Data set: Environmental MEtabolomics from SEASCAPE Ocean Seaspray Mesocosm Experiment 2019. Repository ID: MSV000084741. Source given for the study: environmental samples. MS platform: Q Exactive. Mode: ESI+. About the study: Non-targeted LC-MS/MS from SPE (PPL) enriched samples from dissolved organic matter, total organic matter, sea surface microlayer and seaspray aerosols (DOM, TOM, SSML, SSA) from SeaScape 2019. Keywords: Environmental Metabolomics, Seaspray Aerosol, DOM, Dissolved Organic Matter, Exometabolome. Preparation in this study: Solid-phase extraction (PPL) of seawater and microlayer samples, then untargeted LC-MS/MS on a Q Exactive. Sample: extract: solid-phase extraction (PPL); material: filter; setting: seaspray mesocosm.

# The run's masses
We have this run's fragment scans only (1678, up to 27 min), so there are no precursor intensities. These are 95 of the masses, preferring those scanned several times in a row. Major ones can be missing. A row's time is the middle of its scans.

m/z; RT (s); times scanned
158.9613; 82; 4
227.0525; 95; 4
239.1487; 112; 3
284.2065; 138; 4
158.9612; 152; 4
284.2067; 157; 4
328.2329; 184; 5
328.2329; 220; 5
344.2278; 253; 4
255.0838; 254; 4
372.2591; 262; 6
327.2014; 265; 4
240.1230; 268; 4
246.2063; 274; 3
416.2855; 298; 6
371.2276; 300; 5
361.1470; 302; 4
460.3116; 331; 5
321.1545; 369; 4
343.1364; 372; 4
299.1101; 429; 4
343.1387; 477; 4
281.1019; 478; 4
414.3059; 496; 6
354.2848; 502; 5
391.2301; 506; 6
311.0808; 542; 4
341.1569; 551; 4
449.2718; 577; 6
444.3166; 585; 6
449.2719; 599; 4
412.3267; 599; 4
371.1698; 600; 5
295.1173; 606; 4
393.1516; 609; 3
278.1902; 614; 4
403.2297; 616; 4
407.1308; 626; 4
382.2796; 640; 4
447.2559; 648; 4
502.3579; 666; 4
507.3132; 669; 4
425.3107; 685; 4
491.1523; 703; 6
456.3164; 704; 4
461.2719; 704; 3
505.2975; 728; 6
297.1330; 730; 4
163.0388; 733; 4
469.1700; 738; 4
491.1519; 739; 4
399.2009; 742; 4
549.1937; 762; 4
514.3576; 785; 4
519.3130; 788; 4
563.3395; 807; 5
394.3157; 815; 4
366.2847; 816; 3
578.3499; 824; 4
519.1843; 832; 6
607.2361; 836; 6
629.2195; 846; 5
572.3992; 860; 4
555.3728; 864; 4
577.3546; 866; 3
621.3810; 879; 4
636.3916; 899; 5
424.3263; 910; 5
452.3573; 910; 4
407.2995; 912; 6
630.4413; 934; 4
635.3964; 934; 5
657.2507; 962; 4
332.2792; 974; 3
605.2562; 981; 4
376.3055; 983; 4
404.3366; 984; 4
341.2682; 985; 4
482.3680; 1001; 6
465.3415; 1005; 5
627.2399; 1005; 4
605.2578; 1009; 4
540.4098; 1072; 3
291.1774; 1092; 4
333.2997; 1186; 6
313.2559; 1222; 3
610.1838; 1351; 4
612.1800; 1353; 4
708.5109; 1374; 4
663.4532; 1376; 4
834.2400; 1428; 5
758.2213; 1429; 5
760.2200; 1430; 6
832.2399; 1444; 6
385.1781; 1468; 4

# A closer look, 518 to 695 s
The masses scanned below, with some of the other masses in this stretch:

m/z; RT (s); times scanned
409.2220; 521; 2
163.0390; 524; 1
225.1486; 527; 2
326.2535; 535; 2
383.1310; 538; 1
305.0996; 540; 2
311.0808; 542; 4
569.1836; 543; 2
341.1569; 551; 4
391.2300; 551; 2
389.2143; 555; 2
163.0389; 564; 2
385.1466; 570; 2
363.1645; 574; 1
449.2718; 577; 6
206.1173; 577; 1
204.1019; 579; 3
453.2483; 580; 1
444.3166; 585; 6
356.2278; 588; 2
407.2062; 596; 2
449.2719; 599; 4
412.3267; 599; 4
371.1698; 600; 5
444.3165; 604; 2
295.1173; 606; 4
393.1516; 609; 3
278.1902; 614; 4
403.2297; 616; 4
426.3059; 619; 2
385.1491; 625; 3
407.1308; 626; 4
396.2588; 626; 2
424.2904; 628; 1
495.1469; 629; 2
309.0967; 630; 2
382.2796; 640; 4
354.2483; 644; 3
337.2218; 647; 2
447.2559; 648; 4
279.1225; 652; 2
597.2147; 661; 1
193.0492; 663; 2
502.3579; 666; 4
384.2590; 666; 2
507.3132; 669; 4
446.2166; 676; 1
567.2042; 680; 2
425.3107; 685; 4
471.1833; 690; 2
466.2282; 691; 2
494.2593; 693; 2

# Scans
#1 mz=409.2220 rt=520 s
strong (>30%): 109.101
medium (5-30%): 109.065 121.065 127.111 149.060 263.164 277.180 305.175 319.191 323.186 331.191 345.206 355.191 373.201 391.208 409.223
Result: Composition C22H33O7+; not identified further.
Fragment ions: 109.065: C7H9O+; 109.101: C8H13+; 121.065: C8H9O+; 127.111: C8H15O+; 149.060: C9H9O2+; 263.164: C16H23O3+; 277.180: C17H25O3+; 305.175: C18H25O4+; 319.191: C19H27O4+ loss of C3H6O3; 323.186: C18H27O5+ loss of C4H6O2; 331.191: C20H27O4+ loss of C2H6O3; 345.206: C21H29O4+ loss of CH2O2 + H2O; 355.191: C22H27O4+ loss of 3 H2O; 373.201: C22H29O5+ loss of 2 H2O; 409.223: C22H33O7+ precursor

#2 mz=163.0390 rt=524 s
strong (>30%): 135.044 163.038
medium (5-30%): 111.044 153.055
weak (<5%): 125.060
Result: Composition C9H7O3+; not identified further.
Fragment ions: 135.044: C8H7O2+ loss of CO; 163.038: C9H7O3+ precursor

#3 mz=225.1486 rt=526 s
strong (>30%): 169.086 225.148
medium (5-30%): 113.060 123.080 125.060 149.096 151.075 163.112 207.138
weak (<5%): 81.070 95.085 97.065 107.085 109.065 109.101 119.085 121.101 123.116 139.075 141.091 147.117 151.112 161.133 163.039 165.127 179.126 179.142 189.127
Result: Composition C13H21O3+; not identified further.
Fragment ions: 81.070: C6H9+; 95.085: C7H11+; 97.065: C6H9O+; 107.085: C8H11+; 109.065: C7H9O+; 109.101: C8H13+; 113.060: C6H9O2+; 119.085: C9H11+; 121.101: C9H13+; 123.080: C8H11O+; 123.116: C9H15+; 125.060: C7H9O2+; 139.075: C8H11O2+ loss of C5H10O; 141.091: C8H13O2+ loss of C5H8O; 147.117: C11H15+ loss of C2H6O3; 149.096: C10H13O+ loss of C3H8O2; 151.075: C9H11O2+ loss of C4H10O; 151.112: C10H15O+ loss of C3H6O2; 161.133: C12H17+ loss of CH2O2 + H2O; 163.112: C11H15O+ loss of C2H6O2; 165.127: C11H17O+ loss of C2H4O2; 169.086: C9H13O3+ loss of C4H8; 179.142: C12H19O+ loss of CH2O2; 189.127: C13H17O+ loss of 2 H2O; 207.138: C13H19O2+ loss of H2O; 225.148: C13H21O3+ precursor

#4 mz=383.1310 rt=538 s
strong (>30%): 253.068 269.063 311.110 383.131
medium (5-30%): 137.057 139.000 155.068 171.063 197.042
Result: Likely formula C16H24O9 ([M+Na]+, ion C16H24NaO9+).
Fragment ions: 137.057: C6H10NaO2+; 139.000: C4H4NaO4+; 155.068: C6H12NaO3+; 171.063: C6H12NaO4+; 197.042: C7H10NaO5+; 253.068: C10H14NaO6+; 269.063: C10H14NaO7+; 311.110: C13H20NaO7+ loss of C3H4O2; 383.131: C16H24NaO9+ precursor

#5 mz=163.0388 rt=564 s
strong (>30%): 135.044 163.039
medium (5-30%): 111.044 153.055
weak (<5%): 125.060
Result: Composition C9H7O3+; not identified further.
Fragment ions: 135.044: C8H7O2+ loss of CO; 163.039: C9H7O3+ precursor

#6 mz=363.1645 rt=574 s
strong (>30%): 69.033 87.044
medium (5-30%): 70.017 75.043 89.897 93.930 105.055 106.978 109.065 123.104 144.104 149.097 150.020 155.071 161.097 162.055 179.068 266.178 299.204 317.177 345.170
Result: [M+H]+ of C16H26O9, probably CC(O)CC(=O)OC(C)CC(=O)OC(C)CC(=O)OC(C)CC(=O)O. Likely class: Carboxylic acids and derivatives. Another ion of the same compound would help confirm this.
Fragment ions: 69.033: C4H5O+; 87.044: C4H7O2+; 105.055: C4H9O3+; 109.065: C7H9O+; 149.097: C10H13O+; 155.071: C8H11O3+

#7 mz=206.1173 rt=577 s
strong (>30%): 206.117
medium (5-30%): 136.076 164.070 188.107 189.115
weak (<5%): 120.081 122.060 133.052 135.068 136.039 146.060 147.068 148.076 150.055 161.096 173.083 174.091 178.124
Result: Composition C12H16NO2+; not identified further.
Fragment ions: 120.081: C8H10N+ loss of C4H6O2; 122.060: C7H8NO+ loss of C5H8O; 135.068: C8H9NO+•; 136.039: C7H6NO2+ loss of C5H10; 136.076: C8H10NO+ loss of C4H6O; 146.060: C9H8NO+ loss of C3H8O; 148.076: C9H10NO+ loss of C3H6O; 150.055: C8H8NO2+ loss of C4H8; 161.096: C11H13O+ loss of CH3NO; 164.070: C9H10NO2+ loss of C3H6; 174.091: C11H12NO+ loss of CH4O; 188.107: C12H14NO+ loss of H2O; 189.115: C12H15NO+•; 206.117: C12H16NO2+ precursor

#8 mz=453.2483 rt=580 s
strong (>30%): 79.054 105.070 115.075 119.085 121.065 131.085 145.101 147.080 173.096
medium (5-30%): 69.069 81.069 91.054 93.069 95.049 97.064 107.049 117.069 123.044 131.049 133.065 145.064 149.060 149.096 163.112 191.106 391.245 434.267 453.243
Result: Composition C24H37O8+; not identified further.
Fragment ions: 69.069: C5H9+; 79.054: C6H7+; 81.069: C6H9+; 91.054: C7H7+; 93.069: C7H9+; 95.049: C6H7O+; 97.064: C6H9O+; 105.070: C8H9+; 107.049: C7H7O+; 115.075: C6H11O2+; 117.069: C9H9+; 119.085: C9H11+; 121.065: C8H9O+; 123.044: C7H7O2+; 131.049: C9H7O+; 131.085: C10H11+; 133.065: C9H9O+; 145.064: C10H9O+; 145.101: C11H13+; 147.080: C10H11O+; 149.060: C9H9O2+; 149.096: C10H13O+; 163.112: C11H15O+; 173.096: C12H13O+; 191.106: C12H15O2+; 453.243: C24H37O8+ precursor

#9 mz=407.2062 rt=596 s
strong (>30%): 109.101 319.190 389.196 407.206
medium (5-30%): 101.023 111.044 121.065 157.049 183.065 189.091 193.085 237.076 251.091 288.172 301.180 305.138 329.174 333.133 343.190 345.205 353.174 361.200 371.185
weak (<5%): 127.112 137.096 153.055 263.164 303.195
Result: Likely formula C22H30O7 ([M+H]+, ion C22H31O7+).
Fragment ions: 101.023: C4H5O3+; 109.101: C8H13+; 111.044: C6H7O2+; 121.065: C8H9O+; 127.112: C8H15O+; 137.096: C9H13O+; 153.055: C8H9O3+; 157.049: C7H9O4+; 183.065: C9H11O4+; 189.091: C12H13O2+; 193.085: C11H13O3+; 237.076: C12H13O5+; 251.091: C13H15O5+; 263.164: C16H23O3+; 301.180: C19H25O3+; 303.195: C19H27O3+; 305.138: C17H21O5+; 319.190: C19H27O4+ loss of C3H4O3; 329.174: C20H25O4+ loss of C2H6O3; 333.133: C18H21O6+ loss of C4H10O; 343.190: C21H27O4+ loss of CH2O2 + H2O; 345.205: C21H29O4+ loss of CH2O3; 353.174: C22H25O4+ loss of 3 H2O; 361.200: C21H29O5+ loss of CH2O2; 371.185: C22H27O5+ loss of 2 H2O; 389.196: C22H29O6+ loss of H2O; 407.206: C22H31O7+ precursor

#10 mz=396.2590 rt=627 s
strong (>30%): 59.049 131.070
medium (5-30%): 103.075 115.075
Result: Likely formula C18H34O8 ([M+NH4]+, ion C18H38NO8+).
Fragment ions: 59.049: C3H7O+; 103.075: C5H11O2+; 115.075: C6H11O2+; 131.070: C6H11O3+

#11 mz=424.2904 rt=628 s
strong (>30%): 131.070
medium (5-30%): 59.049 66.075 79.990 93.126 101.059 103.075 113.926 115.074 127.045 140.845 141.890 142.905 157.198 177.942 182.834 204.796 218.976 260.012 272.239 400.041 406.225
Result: Best ion formula, uncertain: C20H42NO8+. Another ion of the same compound would help confirm this.
Fragment ions: 59.049: C3H7O+; 101.059: C5H9O2+; 103.075: C5H11O2+; 115.074: C6H11O2+; 131.070: C6H11O3+

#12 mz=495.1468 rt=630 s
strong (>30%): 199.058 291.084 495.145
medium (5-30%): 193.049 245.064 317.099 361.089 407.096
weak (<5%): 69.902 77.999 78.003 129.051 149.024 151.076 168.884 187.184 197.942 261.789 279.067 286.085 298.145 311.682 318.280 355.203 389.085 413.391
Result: Likely formula C21H28O12 ([M+Na]+, ion C21H28NaO12+).
Fragment ions: 129.051: C4H10NaO3+; 149.024: C8H5O3+; 151.076: C9H11O2+; 193.049: C10H9O4+; 199.058: C7H12NaO5+; 279.067: C8H16NaO9+; 291.084: C13H16NaO6+; 317.099: C15H18NaO6+; 361.089: C16H18NaO8+; 495.145: C21H28NaO12+ precursor

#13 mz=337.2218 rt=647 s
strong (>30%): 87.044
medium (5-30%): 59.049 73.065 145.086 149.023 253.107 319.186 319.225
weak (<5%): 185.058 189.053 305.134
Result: Composition C16H33O7+; not identified further.
Fragment ions: 59.049: C3H7O+; 73.065: C4H9O+; 87.044: C4H7O2+; 145.086: C7H13O3+

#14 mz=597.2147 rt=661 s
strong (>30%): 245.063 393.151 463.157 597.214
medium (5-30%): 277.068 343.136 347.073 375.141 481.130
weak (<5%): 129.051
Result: Likely formula C26H38O14 ([M+Na]+, ion C26H38NaO14+).
Fragment ions: 129.051: C4H10NaO3+; 245.063: C8H14NaO7+; 277.068: C12H14NaO6+; 343.136: C14H24NaO8+; 347.073: C15H16NaO8+; 375.141: C18H24NaO7+; 393.151: C18H26NaO8+; 463.157: C21H28NaO10+; 481.130: C20H26NaO12+; 597.214: C26H38NaO14+ precursor

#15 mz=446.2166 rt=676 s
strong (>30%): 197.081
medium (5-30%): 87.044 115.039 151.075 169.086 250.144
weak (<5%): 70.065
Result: Candidate ion formulas, none certain: C24H32NO7+ 0.88. Assuming C24H32NO7+: fragments: 250.144 C14H20NO3+, 197.081 C10H13O4+, 169.086 C9H13O3+, 151.075 C9H11O2+, 115.039 C5H7O3+, 87.044 C4H7O2+. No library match.

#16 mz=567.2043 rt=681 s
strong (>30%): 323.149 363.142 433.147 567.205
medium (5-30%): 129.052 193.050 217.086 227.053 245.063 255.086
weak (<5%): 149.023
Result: Likely formula C25H36O13 ([M+Na]+, ion C25H36NaO13+).
Fragment ions: 129.052: C4H10NaO3+; 149.023: C8H5O3+; 193.050: C10H9O4+; 217.086: C13H13O3+; 227.053: C8H12NaO6+; 245.063: C8H14NaO7+; 255.086: C12H15O6+; 323.149: C17H23O6+; 363.142: C17H24NaO7+; 567.205: C25H36NaO13+ precursor

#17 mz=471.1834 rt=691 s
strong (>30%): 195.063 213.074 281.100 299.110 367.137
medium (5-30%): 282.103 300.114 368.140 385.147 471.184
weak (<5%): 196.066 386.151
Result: [M+Na]+ of C20H32O11, probably CC(O)CC(=O)OC(C)CC(=O)OC(C)CC(=O)OC(C)CC(=O)OC(C)CC(=O)O. Likely class: Carboxylic acids and derivatives.
Fragment ions: 195.063: C8H12NaO4+; 213.074: C8H14NaO5+; 281.100: C12H18NaO6+; 299.110: C12H20NaO7+; 471.184: C20H32NaO11+ precursor
Candidates for C20H32O11 [M+Na]+, with the chance of each: 0.78 CC(O)CC(=O)OC(C)CC(=O)OC(C)CC(=O)OC(C)CC(=O)OC(C)CC(=O)O; 0.22 not listed

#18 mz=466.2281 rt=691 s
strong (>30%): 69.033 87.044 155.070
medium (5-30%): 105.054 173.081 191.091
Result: Appears at about the same time as scan 17, and together they fit one molecule, C20H32O11, as [M+Na]+ there and [M+NH4]+ here. Tentatively CC(O)CC(=O)OC(C)CC(=O)OC(C)CC(=O)OC(C)CC(=O)OC(C)CC(=O)O (C20H32O11, [M+NH4]+). Likely class: Carboxylic acids and derivatives.
Fragment ions: 69.033: C4H5O+; 87.044: C4H7O2+; 105.054: C4H9O3+; 155.070: C8H11O3+; 173.081: C8H13O4+; 191.091: C8H15O5+
Candidates for C20H32O11 [M+NH4]+, with the chance of each: 0.65 CC(O)CC(=O)OC(C)CC(=O)OC(C)CC(=O)OC(C)CC(=O)OC(C)CC(=O)O; 0.35 not listed

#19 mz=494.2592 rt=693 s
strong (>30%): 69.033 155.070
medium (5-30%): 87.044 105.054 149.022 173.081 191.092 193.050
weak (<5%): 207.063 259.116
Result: Likely formula C22H36O11 ([M+NH4]+, ion C22H40NO11+). Likely class: Carboxylic acids and derivatives.
Fragment ions: 69.033: C4H5O+; 87.044: C4H7O2+; 105.054: C4H9O3+; 149.022: C8H5O3+; 155.070: C8H11O3+; 173.081: C8H13O4+; 191.092: C8H15O5+; 193.050: C10H9O4+
Candidates for C22H36O11 [M+NH4]+, with the chance of each: 0.19 CCOC(=O)CC(C)OC(=O)CC(C)OC(=O)CC(C)OC(=O)CC(C)OC(=O)CC(C)O (in silico); 0.81 not listed

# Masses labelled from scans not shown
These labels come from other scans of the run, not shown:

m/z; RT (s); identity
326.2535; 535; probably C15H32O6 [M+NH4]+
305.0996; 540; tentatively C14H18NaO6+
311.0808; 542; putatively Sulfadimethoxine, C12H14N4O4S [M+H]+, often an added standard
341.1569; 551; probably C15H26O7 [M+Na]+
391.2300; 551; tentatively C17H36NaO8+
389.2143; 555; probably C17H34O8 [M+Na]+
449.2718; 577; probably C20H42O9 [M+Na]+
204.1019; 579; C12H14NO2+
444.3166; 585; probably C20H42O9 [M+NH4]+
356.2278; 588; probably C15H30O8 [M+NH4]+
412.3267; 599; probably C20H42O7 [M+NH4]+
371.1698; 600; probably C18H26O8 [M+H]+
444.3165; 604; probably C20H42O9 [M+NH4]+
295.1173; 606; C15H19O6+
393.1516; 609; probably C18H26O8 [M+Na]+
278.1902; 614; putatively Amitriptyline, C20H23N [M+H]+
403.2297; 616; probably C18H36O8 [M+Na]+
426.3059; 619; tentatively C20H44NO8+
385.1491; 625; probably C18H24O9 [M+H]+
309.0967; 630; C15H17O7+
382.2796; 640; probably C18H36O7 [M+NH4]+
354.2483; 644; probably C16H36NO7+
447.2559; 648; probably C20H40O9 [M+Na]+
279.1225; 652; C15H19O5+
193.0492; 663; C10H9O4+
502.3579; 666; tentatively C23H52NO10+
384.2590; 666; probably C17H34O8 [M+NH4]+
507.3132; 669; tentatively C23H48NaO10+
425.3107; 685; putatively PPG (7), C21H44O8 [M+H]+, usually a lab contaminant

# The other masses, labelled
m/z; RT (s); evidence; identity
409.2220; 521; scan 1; C22H33O7+
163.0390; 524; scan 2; C9H7O3+
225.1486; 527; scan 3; C13H21O3+
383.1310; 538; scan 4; probably C16H24O9 [M+Na]+
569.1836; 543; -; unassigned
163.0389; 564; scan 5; C9H7O3+
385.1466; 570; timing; probably [M+Na]+ of the molecule that gives 363.1645 (C16H26O9)
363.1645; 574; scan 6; likely CC(O)CC(=O)OC(C)CC(=O)OC(C)CC(=O)OC(C)CC(=O)O, C16H26O9 [M+H]+
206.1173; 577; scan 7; C12H16NO2+
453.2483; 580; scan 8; C24H37O8+
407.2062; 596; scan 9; probably C22H30O7 [M+H]+
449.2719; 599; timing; probably [M+Na]+ of the molecule that gives 444.3165 (C20H42O9)
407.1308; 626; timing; probably [M+Na]+ of the molecule that gives 385.1491 (C18H24O9)
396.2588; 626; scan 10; probably C18H34O8 [M+NH4]+
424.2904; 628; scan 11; tentatively C20H42NO8+
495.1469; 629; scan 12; probably C21H28O12 [M+Na]+
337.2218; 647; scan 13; C16H33O7+
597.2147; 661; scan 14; probably C26H38O14 [M+Na]+
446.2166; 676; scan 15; unassigned
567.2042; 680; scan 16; probably C25H36O13 [M+Na]+
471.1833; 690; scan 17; likely CC(O)CC(=O)OC(C)CC(=O)OC(C)CC(=O)OC(C)CC(=O)OC(C)CC(=O)O, C20H32O11 [M+Na]+
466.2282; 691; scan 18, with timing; probably [M+NH4]+ of the molecule that gives 471.1833 (C20H32O11)
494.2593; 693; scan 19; probably C22H36O11 [M+NH4]+

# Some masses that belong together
- At 574 s, 2 masses probably come from one molecule, likely CC(O)CC(=O)OC(C)CC(=O)OC(C)CC(=O)OC(C)CC(=O)O (C16H26O9): 363.1645 [M+H]+ and 385.1466 [M+Na]+.
- At 604 s, 2 masses probably come from one molecule, C20H42O9: 444.3165 [M+NH4]+ and 449.2719 [M+Na]+.
- At 625 s, 2 masses probably come from one molecule, C18H24O9: 385.1491 [M+H]+ and 407.1308 [M+Na]+.
- At 690 s, 2 masses probably come from one molecule, likely CC(O)CC(=O)OC(C)CC(=O)OC(C)CC(=O)OC(C)CC(=O)OC(C)CC(=O)O (C20H32O11): 471.1833 [M+Na]+ and 466.2282 [M+NH4]+.